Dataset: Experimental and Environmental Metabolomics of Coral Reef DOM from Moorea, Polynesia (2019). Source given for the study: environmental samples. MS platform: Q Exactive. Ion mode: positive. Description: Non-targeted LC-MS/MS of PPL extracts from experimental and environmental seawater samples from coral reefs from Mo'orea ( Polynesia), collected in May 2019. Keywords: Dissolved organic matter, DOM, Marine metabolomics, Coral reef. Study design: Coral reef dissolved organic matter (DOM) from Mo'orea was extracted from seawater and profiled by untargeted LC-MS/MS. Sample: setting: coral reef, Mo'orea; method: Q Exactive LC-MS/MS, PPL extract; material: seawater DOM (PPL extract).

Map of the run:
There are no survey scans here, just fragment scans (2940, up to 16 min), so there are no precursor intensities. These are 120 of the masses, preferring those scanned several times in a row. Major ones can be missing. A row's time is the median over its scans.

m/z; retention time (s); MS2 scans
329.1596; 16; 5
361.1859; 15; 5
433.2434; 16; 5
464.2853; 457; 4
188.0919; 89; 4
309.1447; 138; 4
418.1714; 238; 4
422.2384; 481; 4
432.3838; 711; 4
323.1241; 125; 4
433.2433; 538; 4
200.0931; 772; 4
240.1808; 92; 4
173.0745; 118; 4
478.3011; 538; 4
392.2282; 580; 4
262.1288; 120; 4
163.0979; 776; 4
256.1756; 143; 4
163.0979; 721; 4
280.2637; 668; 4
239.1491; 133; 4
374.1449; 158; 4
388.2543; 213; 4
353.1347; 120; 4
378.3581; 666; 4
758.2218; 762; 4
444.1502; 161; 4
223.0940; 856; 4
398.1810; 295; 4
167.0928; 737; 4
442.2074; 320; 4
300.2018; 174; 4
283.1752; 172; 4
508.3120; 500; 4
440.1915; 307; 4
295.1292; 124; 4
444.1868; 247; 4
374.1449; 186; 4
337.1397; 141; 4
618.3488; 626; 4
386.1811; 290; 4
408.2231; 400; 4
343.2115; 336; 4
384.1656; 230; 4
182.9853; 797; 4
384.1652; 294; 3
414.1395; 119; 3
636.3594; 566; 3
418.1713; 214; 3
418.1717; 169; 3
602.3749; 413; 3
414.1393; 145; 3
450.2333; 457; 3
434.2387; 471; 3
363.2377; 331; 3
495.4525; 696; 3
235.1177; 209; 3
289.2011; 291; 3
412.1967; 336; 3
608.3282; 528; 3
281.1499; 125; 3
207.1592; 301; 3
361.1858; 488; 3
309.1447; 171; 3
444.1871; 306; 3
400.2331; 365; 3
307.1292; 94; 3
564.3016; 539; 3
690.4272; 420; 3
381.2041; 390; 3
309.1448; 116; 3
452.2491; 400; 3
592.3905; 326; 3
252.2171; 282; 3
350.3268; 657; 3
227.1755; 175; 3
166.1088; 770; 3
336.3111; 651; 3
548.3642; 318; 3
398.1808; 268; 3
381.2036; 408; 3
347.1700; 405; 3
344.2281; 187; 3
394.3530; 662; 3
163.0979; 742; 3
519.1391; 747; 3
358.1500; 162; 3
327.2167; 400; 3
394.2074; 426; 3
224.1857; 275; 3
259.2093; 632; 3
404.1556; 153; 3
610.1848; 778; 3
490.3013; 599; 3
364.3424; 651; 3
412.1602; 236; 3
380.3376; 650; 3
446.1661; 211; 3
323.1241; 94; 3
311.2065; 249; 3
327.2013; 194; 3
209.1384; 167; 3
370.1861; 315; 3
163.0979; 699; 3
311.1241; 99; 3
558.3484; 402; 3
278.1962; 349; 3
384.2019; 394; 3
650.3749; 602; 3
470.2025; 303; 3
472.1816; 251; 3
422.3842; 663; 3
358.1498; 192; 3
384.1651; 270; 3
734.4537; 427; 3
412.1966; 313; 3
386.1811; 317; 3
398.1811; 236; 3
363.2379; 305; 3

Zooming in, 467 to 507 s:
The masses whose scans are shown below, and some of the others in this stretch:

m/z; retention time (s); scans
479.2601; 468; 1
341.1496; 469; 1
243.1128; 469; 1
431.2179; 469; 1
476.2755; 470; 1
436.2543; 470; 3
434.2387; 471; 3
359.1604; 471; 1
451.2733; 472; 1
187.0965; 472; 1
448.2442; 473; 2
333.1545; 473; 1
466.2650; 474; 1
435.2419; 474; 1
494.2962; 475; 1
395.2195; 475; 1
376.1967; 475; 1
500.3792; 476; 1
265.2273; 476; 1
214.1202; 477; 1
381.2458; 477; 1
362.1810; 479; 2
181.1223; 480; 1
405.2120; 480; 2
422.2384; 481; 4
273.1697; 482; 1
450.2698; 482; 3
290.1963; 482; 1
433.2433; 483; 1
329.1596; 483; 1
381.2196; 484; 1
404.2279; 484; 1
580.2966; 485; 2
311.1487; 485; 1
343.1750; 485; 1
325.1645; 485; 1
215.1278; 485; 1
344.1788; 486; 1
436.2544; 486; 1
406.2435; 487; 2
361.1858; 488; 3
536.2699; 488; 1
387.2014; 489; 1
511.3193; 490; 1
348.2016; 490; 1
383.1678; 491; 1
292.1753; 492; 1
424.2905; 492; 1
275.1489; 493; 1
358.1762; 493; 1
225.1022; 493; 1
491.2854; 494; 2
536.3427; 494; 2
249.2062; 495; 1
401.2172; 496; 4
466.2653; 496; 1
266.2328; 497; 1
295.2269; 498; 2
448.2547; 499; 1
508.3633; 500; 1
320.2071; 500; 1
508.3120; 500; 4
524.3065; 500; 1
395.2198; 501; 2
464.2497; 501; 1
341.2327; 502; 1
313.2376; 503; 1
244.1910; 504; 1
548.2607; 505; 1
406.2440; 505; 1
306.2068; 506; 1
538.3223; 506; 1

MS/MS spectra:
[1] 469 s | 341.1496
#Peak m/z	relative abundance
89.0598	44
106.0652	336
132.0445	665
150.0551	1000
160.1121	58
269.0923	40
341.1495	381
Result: Likely formula C19H20N2O4 ([M+H]+, ion C19H21N2O4+). Estimated probability 0.76. Class: Benzene and substituted derivatives.
Assigned peaks: 341.1495: precursor | 269.0923: C15H13N2O3+ (C4H8O lost) | 160.1121: C11H14N+ | 150.0551: C8H8NO2+ | 132.0445: C8H6NO+ | 106.0652: C7H8N+

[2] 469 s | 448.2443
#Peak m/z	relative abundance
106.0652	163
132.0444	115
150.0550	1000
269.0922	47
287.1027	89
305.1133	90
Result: Best ion formula, uncertain: C23H34N3O6+. Estimated probability 0.62.
Assigned peaks: 305.1133: C15H17N2O5+ | 287.1027: C15H15N2O4+ | 150.0550: C8H8NO2+ | 132.0444: C8H6NO+ | 106.0652: C7H8N+
Possible structures for C23H30N2O6 [M+NH4]+ (probability): O=C(Nc1ccc(Cc2ccc(NC(=O)OCCCCO)cc2)cc1)OCCCCO: 14% | none of these: 86%

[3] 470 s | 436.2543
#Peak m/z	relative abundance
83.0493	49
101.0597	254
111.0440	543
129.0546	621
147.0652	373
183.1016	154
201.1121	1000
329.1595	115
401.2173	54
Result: [M+NH4]+ of C20H34O9; best candidate, uncertain: (AA-BD)2 linear, O=C(O)CCCCC(=O)OCCCCOC(=O)CCCCC(=O)OCCCCO. Estimated probability 0.63. Class: Hydroxy acids and derivatives.
Assigned peaks: 401.2173: C20H33O8+ (H2O + NH3 lost) | 201.1121: C10H17O4+ | 183.1016: C10H15O3+ | 147.0652: C6H11O4+ | 111.0440: C6H7O2+ | 101.0597: C5H9O2+ | 83.0493: C5H7O+
Possible structures for C20H34O9 [M+NH4]+ (probability): (AA-BD)2 linear, O=C(O)CCCCC(=O)OCCCCOC(=O)CCCCC(=O)OCCCCO: 63% | none of these: 37%

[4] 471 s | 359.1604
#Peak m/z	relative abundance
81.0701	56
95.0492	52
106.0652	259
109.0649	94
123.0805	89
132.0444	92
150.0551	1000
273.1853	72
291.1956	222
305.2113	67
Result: Likely formula C19H22N2O5 ([M+H]+, ion C19H23N2O5+). Estimated probability 0.72.
Assigned peaks: 150.0551: C8H8NO2+ | 132.0444: C8H6NO+ | 123.0805: C8H11O+ | 109.0649: C7H9O+ | 106.0652: C7H8N+ | 95.0492: C6H7O+ | 81.0701: C6H9+

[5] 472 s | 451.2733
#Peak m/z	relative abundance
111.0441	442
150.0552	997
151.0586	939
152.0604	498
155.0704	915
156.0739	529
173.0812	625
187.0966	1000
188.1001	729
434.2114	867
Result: Best ion formula, uncertain: C21H40NO9+. The selected precursor is its M+1 isotope peak. Estimated probability 0.80.

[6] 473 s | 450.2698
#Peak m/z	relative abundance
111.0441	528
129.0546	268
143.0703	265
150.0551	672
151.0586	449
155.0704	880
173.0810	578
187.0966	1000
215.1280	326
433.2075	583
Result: The ion is C21H40NO9+. A better scan would help confirm this. Estimated probability 0.95.
Assigned peaks: 215.1280: C11H19O4+ | 187.0966: C9H15O4+ | 173.0810: C8H13O4+ | 155.0704: C8H11O3+ | 150.0551: C8H8NO2+ | 143.0703: C7H11O3+ | 111.0441: C6H7O2+

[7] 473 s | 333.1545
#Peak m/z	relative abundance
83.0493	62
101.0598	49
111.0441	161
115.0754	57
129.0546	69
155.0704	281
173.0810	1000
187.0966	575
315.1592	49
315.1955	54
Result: Likely formula C15H24O8 ([M+H]+, ion C15H25O8+). Estimated probability 0.95. Class: Carboxylic acids and derivatives.
Assigned peaks: 187.0966: C9H15O4+ | 173.0810: C8H13O4+ | 155.0704: C8H11O3+ | 115.0754: C6H11O2+ | 111.0441: C6H7O2+ | 101.0598: C5H9O2+ | 83.0493: C5H7O+

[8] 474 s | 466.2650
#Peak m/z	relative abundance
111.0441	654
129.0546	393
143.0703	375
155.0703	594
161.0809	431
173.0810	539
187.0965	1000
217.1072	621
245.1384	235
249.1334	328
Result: Likely formula C21H36O10 ([M+NH4]+, ion C21H40NO10+). Estimated probability 0.99. Class: Carboxylic acids and derivatives.
Assigned peaks: 249.1334: C11H21O6+ | 245.1384: C12H21O5+ | 217.1072: C10H17O5+ | 187.0965: C9H15O4+ | 173.0810: C8H13O4+ | 161.0809: C7H13O4+ | 155.0703: C8H11O3+ | 143.0703: C7H11O3+ | 111.0441: C6H7O2+

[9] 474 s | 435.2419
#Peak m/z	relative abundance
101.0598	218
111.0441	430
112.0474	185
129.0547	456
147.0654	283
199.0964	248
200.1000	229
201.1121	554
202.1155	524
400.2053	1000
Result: Best ion formula, uncertain: C20H36NO9+. The selected precursor is its M+1 isotope peak.

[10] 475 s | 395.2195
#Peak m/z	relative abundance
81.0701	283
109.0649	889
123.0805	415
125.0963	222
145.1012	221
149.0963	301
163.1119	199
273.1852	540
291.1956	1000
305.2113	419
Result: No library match. Ranked ion formulas (unconfirmed): C23H32NaO4+, score 0.11. By mass alone: 163.1119 C11H15O+, 149.0963 C10H13O+, 145.1012 C11H13+, 125.0963 C8H13O+, 123.0805 C8H11O+, 109.0649 C7H9O+, 81.0701 C6H9+.

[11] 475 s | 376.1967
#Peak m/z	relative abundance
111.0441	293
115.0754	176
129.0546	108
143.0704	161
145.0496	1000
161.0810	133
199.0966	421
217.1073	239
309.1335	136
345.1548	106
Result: Likely formula C17H26O8 ([M+NH4]+, ion C17H30NO8+). Estimated probability 0.89.
Assigned peaks: 345.1548: C16H25O8+ (CH5N lost) | 309.1335: C16H21O6+ | 217.1073: C10H17O5+ | 199.0966: C10H15O4+ | 161.0810: C7H13O4+ | 145.0496: C6H9O4+ | 143.0704: C7H11O3+ | 115.0754: C6H11O2+ | 111.0441: C6H7O2+

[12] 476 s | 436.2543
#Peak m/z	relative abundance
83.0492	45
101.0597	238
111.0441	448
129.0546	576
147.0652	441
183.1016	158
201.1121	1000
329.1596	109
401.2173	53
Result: [M+NH4]+ of C20H34O9; best candidate, uncertain: (AA-BD)2 linear, O=C(O)CCCCC(=O)OCCCCOC(=O)CCCCC(=O)OCCCCO. Estimated probability 0.63. Class: Hydroxy acids and derivatives.
Assigned peaks: 401.2173: C20H33O8+ (H2O + NH3 lost) | 201.1121: C10H17O4+ | 183.1016: C10H15O3+ | 147.0652: C6H11O4+ | 111.0441: C6H7O2+ | 101.0597: C5H9O2+ | 83.0492: C5H7O+
Possible structures for C20H34O9 [M+NH4]+ (probability): (AA-BD)2 linear, O=C(O)CCCCC(=O)OCCCCOC(=O)CCCCC(=O)OCCCCO: 63% | none of these: 37%

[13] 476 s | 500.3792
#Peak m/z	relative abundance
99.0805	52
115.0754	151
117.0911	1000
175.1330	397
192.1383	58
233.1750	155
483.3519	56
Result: [M+NH4]+ of C24H50O9, probably PPG (8), CC(O)COC(C)COC(C)COC(C)COC(C)COC(C)COC(C)COC(C)CO. Estimated probability 0.76. Class: Organooxygen compounds.
Assigned peaks: 483.3519: C24H51O9+ (NH3 lost) | 233.1750: C12H25O4+ | 192.1383: C12H18NO+ | 175.1330: C9H19O3+ | 117.0911: C6H13O2+ | 115.0754: C6H11O2+ | 99.0805: C6H11O+
Possible structures for C24H50O9 [M+NH4]+ (probability): PPG (8), CC(O)COC(C)COC(C)COC(C)COC(C)COC(C)COC(C)COC(C)CO: 76% | OCCCOCCCOCCCOCCCOCCCOCCCOCCCOCCCO: 5% | CC(O)COC(C)COC(C)COC(C)COCC(C)OCC(C)OCC(C)OCC(C)O: 4% | none of these: 15%

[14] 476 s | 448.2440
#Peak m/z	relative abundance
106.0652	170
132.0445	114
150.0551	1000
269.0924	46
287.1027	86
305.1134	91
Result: Best ion formula, uncertain: C23H34N3O6+. Estimated probability 0.62.
Assigned peaks: 305.1134: C15H17N2O5+ | 287.1027: C15H15N2O4+ | 150.0551: C8H8NO2+ | 132.0445: C8H6NO+ | 106.0652: C7H8N+
Possible structures for C23H30N2O6 [M+NH4]+ (probability): O=C(Nc1ccc(Cc2ccc(NC(=O)OCCCCO)cc2)cc1)OCCCCO: 14% | none of these: 86%

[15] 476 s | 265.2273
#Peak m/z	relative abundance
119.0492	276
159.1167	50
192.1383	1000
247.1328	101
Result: Best ion formula, uncertain: C16H29N2O+. The call may need more than this one scan. Estimated probability 0.69.
Assigned peaks: 192.1383: C12H18NO+ (C4H11N lost) | 119.0492: C8H7O+

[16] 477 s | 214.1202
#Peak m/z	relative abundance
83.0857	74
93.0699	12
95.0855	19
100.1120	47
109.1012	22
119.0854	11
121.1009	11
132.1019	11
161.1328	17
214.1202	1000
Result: Best ion formula, uncertain: C12H17NNaO+. A better scan would help confirm this. Estimated probability 0.79.
Assigned peaks: 214.1202: precursor | 161.1328: C12H17+ (NNaO lost) | 121.1009: C9H13+ (C3H4NNaO lost) | 119.0854: C9H11+ (C3H6NNaO lost) | 109.1012: C8H13+ | 100.1120: C6H14N+ | 95.0855: C7H11+ | 93.0699: C7H9+ | 83.0857: C6H11+

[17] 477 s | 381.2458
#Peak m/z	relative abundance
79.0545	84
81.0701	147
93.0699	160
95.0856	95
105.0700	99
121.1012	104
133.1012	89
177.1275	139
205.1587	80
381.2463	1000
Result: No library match. Ranked ion formulas (unconfirmed): C22H37O3S+, score 0.56. Assuming C22H37O3S+: fragments: 205.1587 C14H21O+, 177.1275 C12H17O+, 133.1012 C10H13+, 121.1012 C9H13+, 105.0700 C8H9+, 95.0856 C7H11+, 93.0699 C7H9+, 81.0701 C6H9+, 79.0545 C6H7+.

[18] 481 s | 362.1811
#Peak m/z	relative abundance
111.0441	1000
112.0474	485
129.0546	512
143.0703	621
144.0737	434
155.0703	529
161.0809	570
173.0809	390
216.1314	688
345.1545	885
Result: Tentatively 1,4,11,14-tetraoxacycloicosane-5,10,15,20-tetrone, O=C1CCCCC(=O)OCCOC(=O)CCCCC(=O)OCCO1 or a related isomer (C16H24O8, [M+NH4]+). Estimated probability 0.50.
Assigned peaks: 345.1545: C16H25O8+ (NH3 lost) | 173.0809: C8H13O4+ | 161.0809: C7H13O4+ | 155.0703: C8H11O3+ | 143.0703: C7H11O3+ | 111.0441: C6H7O2+

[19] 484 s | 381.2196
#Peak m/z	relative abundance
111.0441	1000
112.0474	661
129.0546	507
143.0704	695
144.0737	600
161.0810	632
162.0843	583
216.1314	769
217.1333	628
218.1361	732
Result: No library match. No formula scored well. By mass alone: 161.0810 C7H13O4+, 143.0704 C7H11O3+, 111.0441 C6H7O2+.

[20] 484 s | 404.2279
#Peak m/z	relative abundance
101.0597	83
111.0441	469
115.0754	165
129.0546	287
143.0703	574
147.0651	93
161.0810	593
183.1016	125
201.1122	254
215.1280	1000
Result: Best ion formula, uncertain: C19H34NO8+. Another ion of the same compound would help confirm this. Estimated probability 0.86.
Assigned peaks: 215.1280: C11H19O4+ | 201.1122: C10H17O4+ | 183.1016: C10H15O3+ | 161.0810: C7H13O4+ | 147.0651: C6H11O4+ | 143.0703: C7H11O3+ | 115.0754: C6H11O2+ | 111.0441: C6H7O2+ | 101.0597: C5H9O2+

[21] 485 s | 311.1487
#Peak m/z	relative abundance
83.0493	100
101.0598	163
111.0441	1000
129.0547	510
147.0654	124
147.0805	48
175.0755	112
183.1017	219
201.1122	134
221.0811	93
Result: Likely formula C16H22O6 ([M+H]+, ion C16H23O6+). A better scan would help confirm this. Estimated probability 0.90.
Assigned peaks: 221.0811: C12H13O4+ (C4H10O2 lost) | 201.1122: C10H17O4+ | 183.1017: C10H15O3+ | 175.0755: C11H11O2+ | 147.0805: C10H11O+ | 147.0654: C6H11O4+ | 111.0441: C6H7O2+ | 101.0598: C5H9O2+ | 83.0493: C5H7O+
Possible structures for C16H22O6 [M+H]+ (probability): COC(=O)CCc1oc(CCCC(C)=O)c(C)c1C(=O)OC: 14% | trimethyl 6,7-dimethylidenecyclooctane-1,1,4-tricarboxylate, C=C1CC(C(=O)OC)CCC(C(=O)OC)(C(=O)OC)CC1=C: 3% | none of these: 83%

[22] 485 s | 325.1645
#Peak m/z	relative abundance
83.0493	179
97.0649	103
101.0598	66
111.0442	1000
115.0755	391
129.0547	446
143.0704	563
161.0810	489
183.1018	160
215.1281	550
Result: Best ion formula, uncertain: C17H25O6+. Estimated probability 0.77.
Assigned peaks: 215.1281: C11H19O4+ | 183.1018: C10H15O3+ | 161.0810: C7H13O4+ | 143.0704: C7H11O3+ | 115.0755: C6H11O2+ | 111.0442: C6H7O2+ | 101.0598: C5H9O2+ | 97.0649: C6H9O+ | 83.0493: C5H7O+

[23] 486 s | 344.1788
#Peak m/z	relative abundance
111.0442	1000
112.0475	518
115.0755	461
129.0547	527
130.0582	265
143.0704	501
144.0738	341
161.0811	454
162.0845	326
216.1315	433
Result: The ion is C17H27O7+. The selected precursor is its M+1 isotope peak. Estimated probability 0.94.

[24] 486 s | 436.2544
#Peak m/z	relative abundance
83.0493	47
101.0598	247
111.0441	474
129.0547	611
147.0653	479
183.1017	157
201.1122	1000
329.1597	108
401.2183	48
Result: [M+NH4]+ of C20H34O9; best candidate, uncertain: (AA-BD)2 linear, O=C(O)CCCCC(=O)OCCCCOC(=O)CCCCC(=O)OCCCCO. Estimated probability 0.63. Class: Hydroxy acids and derivatives.
Assigned peaks: 401.2183: C20H33O8+ (H2O + NH3 lost) | 201.1122: C10H17O4+ | 183.1017: C10H15O3+ | 147.0653: C6H11O4+ | 111.0441: C6H7O2+ | 101.0598: C5H9O2+ | 83.0493: C5H7O+
Possible structures for C20H34O9 [M+NH4]+ (probability): (AA-BD)2 linear, O=C(O)CCCCC(=O)OCCCCOC(=O)CCCCC(=O)OCCCCO: 63% | none of these: 37%

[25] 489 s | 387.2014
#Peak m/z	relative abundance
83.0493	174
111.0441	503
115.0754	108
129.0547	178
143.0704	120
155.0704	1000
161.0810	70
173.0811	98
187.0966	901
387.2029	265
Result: Best ion formula, uncertain: C19H31O8+. A better scan would help confirm this. Estimated probability 0.80.
Assigned peaks: 387.2029: precursor | 187.0966: C9H15O4+ | 173.0811: C8H13O4+ | 161.0810: C7H13O4+ | 155.0704: C8H11O3+ | 143.0704: C7H11O3+ | 115.0754: C6H11O2+ | 111.0441: C6H7O2+ | 83.0493: C5H7O+

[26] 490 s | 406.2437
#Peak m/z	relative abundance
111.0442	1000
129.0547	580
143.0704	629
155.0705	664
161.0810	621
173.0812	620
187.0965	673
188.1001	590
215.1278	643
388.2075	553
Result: Likely formula C19H32O8 ([M+NH4]+, ion C19H36NO8+). A better scan would help confirm this. Estimated probability 0.91.
Assigned peaks: 215.1278: C11H19O4+ | 187.0965: C9H15O4+ | 173.0812: C8H13O4+ | 161.0810: C7H13O4+ | 155.0705: C8H11O3+ | 143.0704: C7H11O3+ | 111.0442: C6H7O2+

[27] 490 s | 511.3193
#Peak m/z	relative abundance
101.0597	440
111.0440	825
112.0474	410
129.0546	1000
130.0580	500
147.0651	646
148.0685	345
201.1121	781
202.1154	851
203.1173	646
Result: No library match. No formula scored well. By mass alone: 147.0651 C6H11O4+, 111.0440 C6H7O2+, 101.0597 C5H9O2+.

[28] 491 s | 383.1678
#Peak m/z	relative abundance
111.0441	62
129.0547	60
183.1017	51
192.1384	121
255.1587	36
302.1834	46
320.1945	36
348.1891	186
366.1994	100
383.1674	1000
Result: The ion is C17H28NaO8+. Another ion of the same compound would help confirm this.

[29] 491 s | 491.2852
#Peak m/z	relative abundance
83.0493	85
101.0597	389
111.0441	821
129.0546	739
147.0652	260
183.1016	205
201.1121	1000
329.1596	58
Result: [M+H]+ of C24H42O10, probably O=C(CCCCC(=O)OCCCCOC(=O)CCCCC(=O)OCCCCO)OCCCCO. Estimated probability 0.72. Class: Carboxylic acids and derivatives.
Assigned peaks: 329.1596: C16H25O7+ | 201.1121: C10H17O4+ (*C(=O)CCCCC(=O)OCCCCO) | 183.1016: C10H15O3+ | 147.0652: C6H11O4+ | 111.0441: C6H7O2+ | 101.0597: C5H9O2+ | 83.0493: C5H7O+
Possible structures for C24H42O10 [M+H]+ (probability): O=C(CCCCC(=O)OCCCCOC(=O)CCCCC(=O)OCCCCO)OCCCCO: 72% | none of these: 28%

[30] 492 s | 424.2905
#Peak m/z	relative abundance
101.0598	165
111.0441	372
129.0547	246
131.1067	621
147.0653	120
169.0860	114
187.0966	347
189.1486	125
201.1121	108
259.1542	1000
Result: Likely formula C20H38O8 ([M+NH4]+, ion C20H42NO8+). Estimated probability 0.97.
Assigned peaks: 201.1121: C10H17O4+ | 189.1486: C10H21O3+ | 187.0966: C9H15O4+ | 169.0860: C9H13O3+ | 147.0653: C6H11O4+ | 131.1067: C7H15O2+ | 111.0441: C6H7O2+ | 101.0598: C5H9O2+

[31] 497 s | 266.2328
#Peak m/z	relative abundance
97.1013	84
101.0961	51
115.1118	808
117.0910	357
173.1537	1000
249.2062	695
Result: [M+NH4]+ of C13H28O4, probably Tri(propylene glycol) butyl ether, CCCCOCC(C)OCC(C)OCC(C)O. Estimated probability 0.71. Class: Organooxygen compounds.
Assigned peaks: 249.2062: C13H29O4+ (NH3 lost) | 173.1537: C10H21O2+ (*C(C)COC(C)COCCCC) | 117.0910: C6H13O2+ (*CC(C)OCC(C)O) | 115.1118: C7H15O+ (*C(C)COCCCC) | 101.0961: C6H13O+ | 97.1013: C7H13+
Possible structures for C13H28O4 [M+NH4]+ (probability): Tri(propylene glycol) butyl ether, CCCCOCC(C)OCC(C)OCC(C)O: 71% | 3-[3-(3-butoxypropoxy)propoxy]propan-1-ol, CCCCOCCCOCCCOCCCO: 8% | none of these: 21%

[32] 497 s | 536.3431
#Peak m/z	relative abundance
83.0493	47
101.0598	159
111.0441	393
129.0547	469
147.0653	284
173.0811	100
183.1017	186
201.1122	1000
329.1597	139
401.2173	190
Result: Likely formula C26H46O10 ([M+NH4]+, ion C26H50NO10+). Estimated probability 0.84.
Assigned peaks: 201.1122: C10H17O4+ | 183.1017: C10H15O3+ | 173.0811: C8H13O4+ | 147.0653: C6H11O4+ | 111.0441: C6H7O2+ | 101.0598: C5H9O2+ | 83.0493: C5H7O+

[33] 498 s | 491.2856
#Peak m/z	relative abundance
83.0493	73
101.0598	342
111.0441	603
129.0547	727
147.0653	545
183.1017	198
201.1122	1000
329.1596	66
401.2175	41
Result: [M+H]+ of C24H42O10, probably O=C(CCCCC(=O)OCCCCOC(=O)CCCCC(=O)OCCCCO)OCCCCO. Estimated probability 0.72. Class: Carboxylic acids and derivatives.
Assigned peaks: 401.2175: C20H33O8+ (*C(=O)CCCCC(=O)OCCCCOC(=O)CCCCC(=O)OCCCCO) | 329.1596: C16H25O7+ | 201.1122: C10H17O4+ (*C(=O)CCCCC(=O)OCCCCO) | 183.1017: C10H15O3+ | 147.0653: C6H11O4+ | 111.0441: C6H7O2+ | 101.0598: C5H9O2+ | 83.0493: C5H7O+
Possible structures for C24H42O10 [M+H]+ (probability): O=C(CCCCC(=O)OCCCCOC(=O)CCCCC(=O)OCCCCO)OCCCCO: 72% | none of these: 28%

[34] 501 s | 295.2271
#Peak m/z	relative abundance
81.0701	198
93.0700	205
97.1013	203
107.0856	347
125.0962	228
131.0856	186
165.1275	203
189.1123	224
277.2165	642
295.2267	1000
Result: The ion is C18H31O3+. Estimated probability 1.00.
Assigned peaks: 295.2267: precursor | 277.2165: C18H29O2+ (H2O lost) | 165.1275: C11H17O+ | 131.0856: C10H11+ | 125.0962: C8H13O+ | 107.0856: C8H11+ | 97.1013: C7H13+ | 93.0700: C7H9+ | 81.0701: C6H9+

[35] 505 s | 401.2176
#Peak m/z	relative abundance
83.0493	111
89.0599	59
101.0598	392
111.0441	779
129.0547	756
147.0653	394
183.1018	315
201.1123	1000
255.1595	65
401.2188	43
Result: The ion is C20H33O8+. Estimated probability 1.00. Class: Carboxylic acids and derivatives.
Assigned peaks: 401.2188: precursor | 255.1595: C14H23O4+ | 201.1123: C10H17O4+ | 183.1018: C10H15O3+ | 147.0653: C6H11O4+ | 111.0441: C6H7O2+ | 101.0598: C5H9O2+ | 89.0599: C4H9O2+ | 83.0493: C5H7O+

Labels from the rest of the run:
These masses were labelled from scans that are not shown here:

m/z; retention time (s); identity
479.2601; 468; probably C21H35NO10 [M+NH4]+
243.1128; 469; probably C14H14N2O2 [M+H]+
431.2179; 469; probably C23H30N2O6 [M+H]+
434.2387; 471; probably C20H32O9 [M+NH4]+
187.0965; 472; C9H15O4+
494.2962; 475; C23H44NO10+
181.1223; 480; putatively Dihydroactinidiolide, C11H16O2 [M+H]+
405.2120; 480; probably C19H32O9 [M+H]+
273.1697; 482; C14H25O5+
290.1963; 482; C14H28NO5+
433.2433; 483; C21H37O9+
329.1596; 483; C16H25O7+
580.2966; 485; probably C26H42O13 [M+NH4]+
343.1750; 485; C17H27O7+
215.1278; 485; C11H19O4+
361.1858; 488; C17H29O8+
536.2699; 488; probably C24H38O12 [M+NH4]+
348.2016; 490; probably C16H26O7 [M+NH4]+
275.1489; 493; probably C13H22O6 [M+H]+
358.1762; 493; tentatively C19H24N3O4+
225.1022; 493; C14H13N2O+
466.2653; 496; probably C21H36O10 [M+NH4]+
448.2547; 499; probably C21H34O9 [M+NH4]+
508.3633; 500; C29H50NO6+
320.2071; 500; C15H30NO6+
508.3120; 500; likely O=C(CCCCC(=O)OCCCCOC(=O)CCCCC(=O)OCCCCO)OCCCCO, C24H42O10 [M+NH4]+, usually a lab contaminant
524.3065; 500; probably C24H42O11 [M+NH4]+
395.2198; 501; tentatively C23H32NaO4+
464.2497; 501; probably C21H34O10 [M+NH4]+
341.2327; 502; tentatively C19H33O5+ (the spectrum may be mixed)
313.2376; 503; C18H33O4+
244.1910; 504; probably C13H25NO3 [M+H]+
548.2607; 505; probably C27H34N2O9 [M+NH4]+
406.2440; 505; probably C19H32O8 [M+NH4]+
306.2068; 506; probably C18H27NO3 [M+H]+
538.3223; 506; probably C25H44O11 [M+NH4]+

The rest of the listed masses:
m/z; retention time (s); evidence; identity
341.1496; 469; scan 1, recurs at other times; probably C19H20N2O4 [M+H]+ (perhaps background, or a peak's tail)
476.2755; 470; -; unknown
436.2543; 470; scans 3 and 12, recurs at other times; tentatively (AA-BD)2 linear, C20H34O9 [M+NH4]+, usually a lab contaminant (perhaps background, or a peak's tail)
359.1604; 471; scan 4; probably C19H22N2O5 [M+H]+
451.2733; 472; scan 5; perhaps an isotope peak of C21H40NO9+
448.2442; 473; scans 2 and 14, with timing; probably [M+NH4]+ of the molecule that gives 431.2179 (C23H30N2O6)
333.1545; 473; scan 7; probably C15H24O8 [M+H]+
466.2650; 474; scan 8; probably C21H36O10 [M+NH4]+
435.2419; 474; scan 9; perhaps an isotope peak of C20H36NO9+
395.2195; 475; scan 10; unknown
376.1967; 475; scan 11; probably C17H26O8 [M+NH4]+
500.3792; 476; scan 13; likely PPG (8), C24H50O9 [M+NH4]+, usually a lab contaminant
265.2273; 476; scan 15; tentatively C16H29N2O+
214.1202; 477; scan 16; tentatively C12H17NNaO+
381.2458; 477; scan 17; unknown
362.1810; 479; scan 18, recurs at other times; tentatively 1,4,11,14-tetraoxacycloicosane-5,10,15,20-tetrone or an isomer, C16H24O8 [M+NH4]+, usually a lab contaminant (perhaps background, or a peak's tail)
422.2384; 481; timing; probably [M+NH4]+ of the molecule that gives 405.2120 (C19H32O9)
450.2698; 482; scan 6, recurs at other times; probably C21H40NO9+ (perhaps background, or a peak's tail)
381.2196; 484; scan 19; unknown
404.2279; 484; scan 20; tentatively C19H34NO8+
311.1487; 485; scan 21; probably C16H22O6 [M+H]+
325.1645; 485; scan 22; tentatively C17H25O6+
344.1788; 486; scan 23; perhaps an isotope peak of C17H27O7+
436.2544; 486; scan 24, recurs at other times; tentatively (AA-BD)2 linear, C20H34O9 [M+NH4]+, usually a lab contaminant (perhaps background, or a peak's tail)
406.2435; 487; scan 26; probably C19H32O8 [M+NH4]+
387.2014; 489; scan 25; tentatively C19H31O8+
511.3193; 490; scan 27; unknown
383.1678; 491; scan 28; probably C17H28NaO8+
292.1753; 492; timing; probably [M+NH4]+ of the molecule that gives 275.1489 (C13H22O6)
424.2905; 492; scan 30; probably C20H38O8 [M+NH4]+
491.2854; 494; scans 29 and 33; likely O=C(CCCCC(=O)OCCCCOC(=O)CCCCC(=O)OCCCCO)OCCCCO, C24H42O10 [M+H]+, usually a lab contaminant
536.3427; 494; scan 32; probably C26H46O10 [M+NH4]+
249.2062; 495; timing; probably [M+H]+ of the molecule that gives 266.2328 (likely Tri(propylene glycol) butyl ether), usually a lab contaminant
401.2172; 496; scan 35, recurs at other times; C20H33O8+ (perhaps background, or a peak's tail)
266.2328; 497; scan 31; likely Tri(propylene glycol) butyl ether, C13H28O4 [M+NH4]+, usually a lab contaminant
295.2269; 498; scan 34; C18H31O3+

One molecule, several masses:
- At 469 s, 2 masses probably come from one molecule, C23H30N2O6: 431.2179 [M+H]+ and 448.2442 [M+NH4]+.
- At 480 s, 2 masses probably come from one molecule, C19H32O9: 405.2120 [M+H]+ and 422.2384 [M+NH4]+.
- At 493 s, 2 masses probably come from one molecule, C13H22O6: 275.1489 [M+H]+ and 292.1753 [M+NH4]+.
- At 497 s, 2 masses probably come from one molecule, likely Tri(propylene glycol) butyl ether (C13H28O4), usually a lab contaminant: 266.2328 [M+NH4]+ and 249.2062 [M+H]+.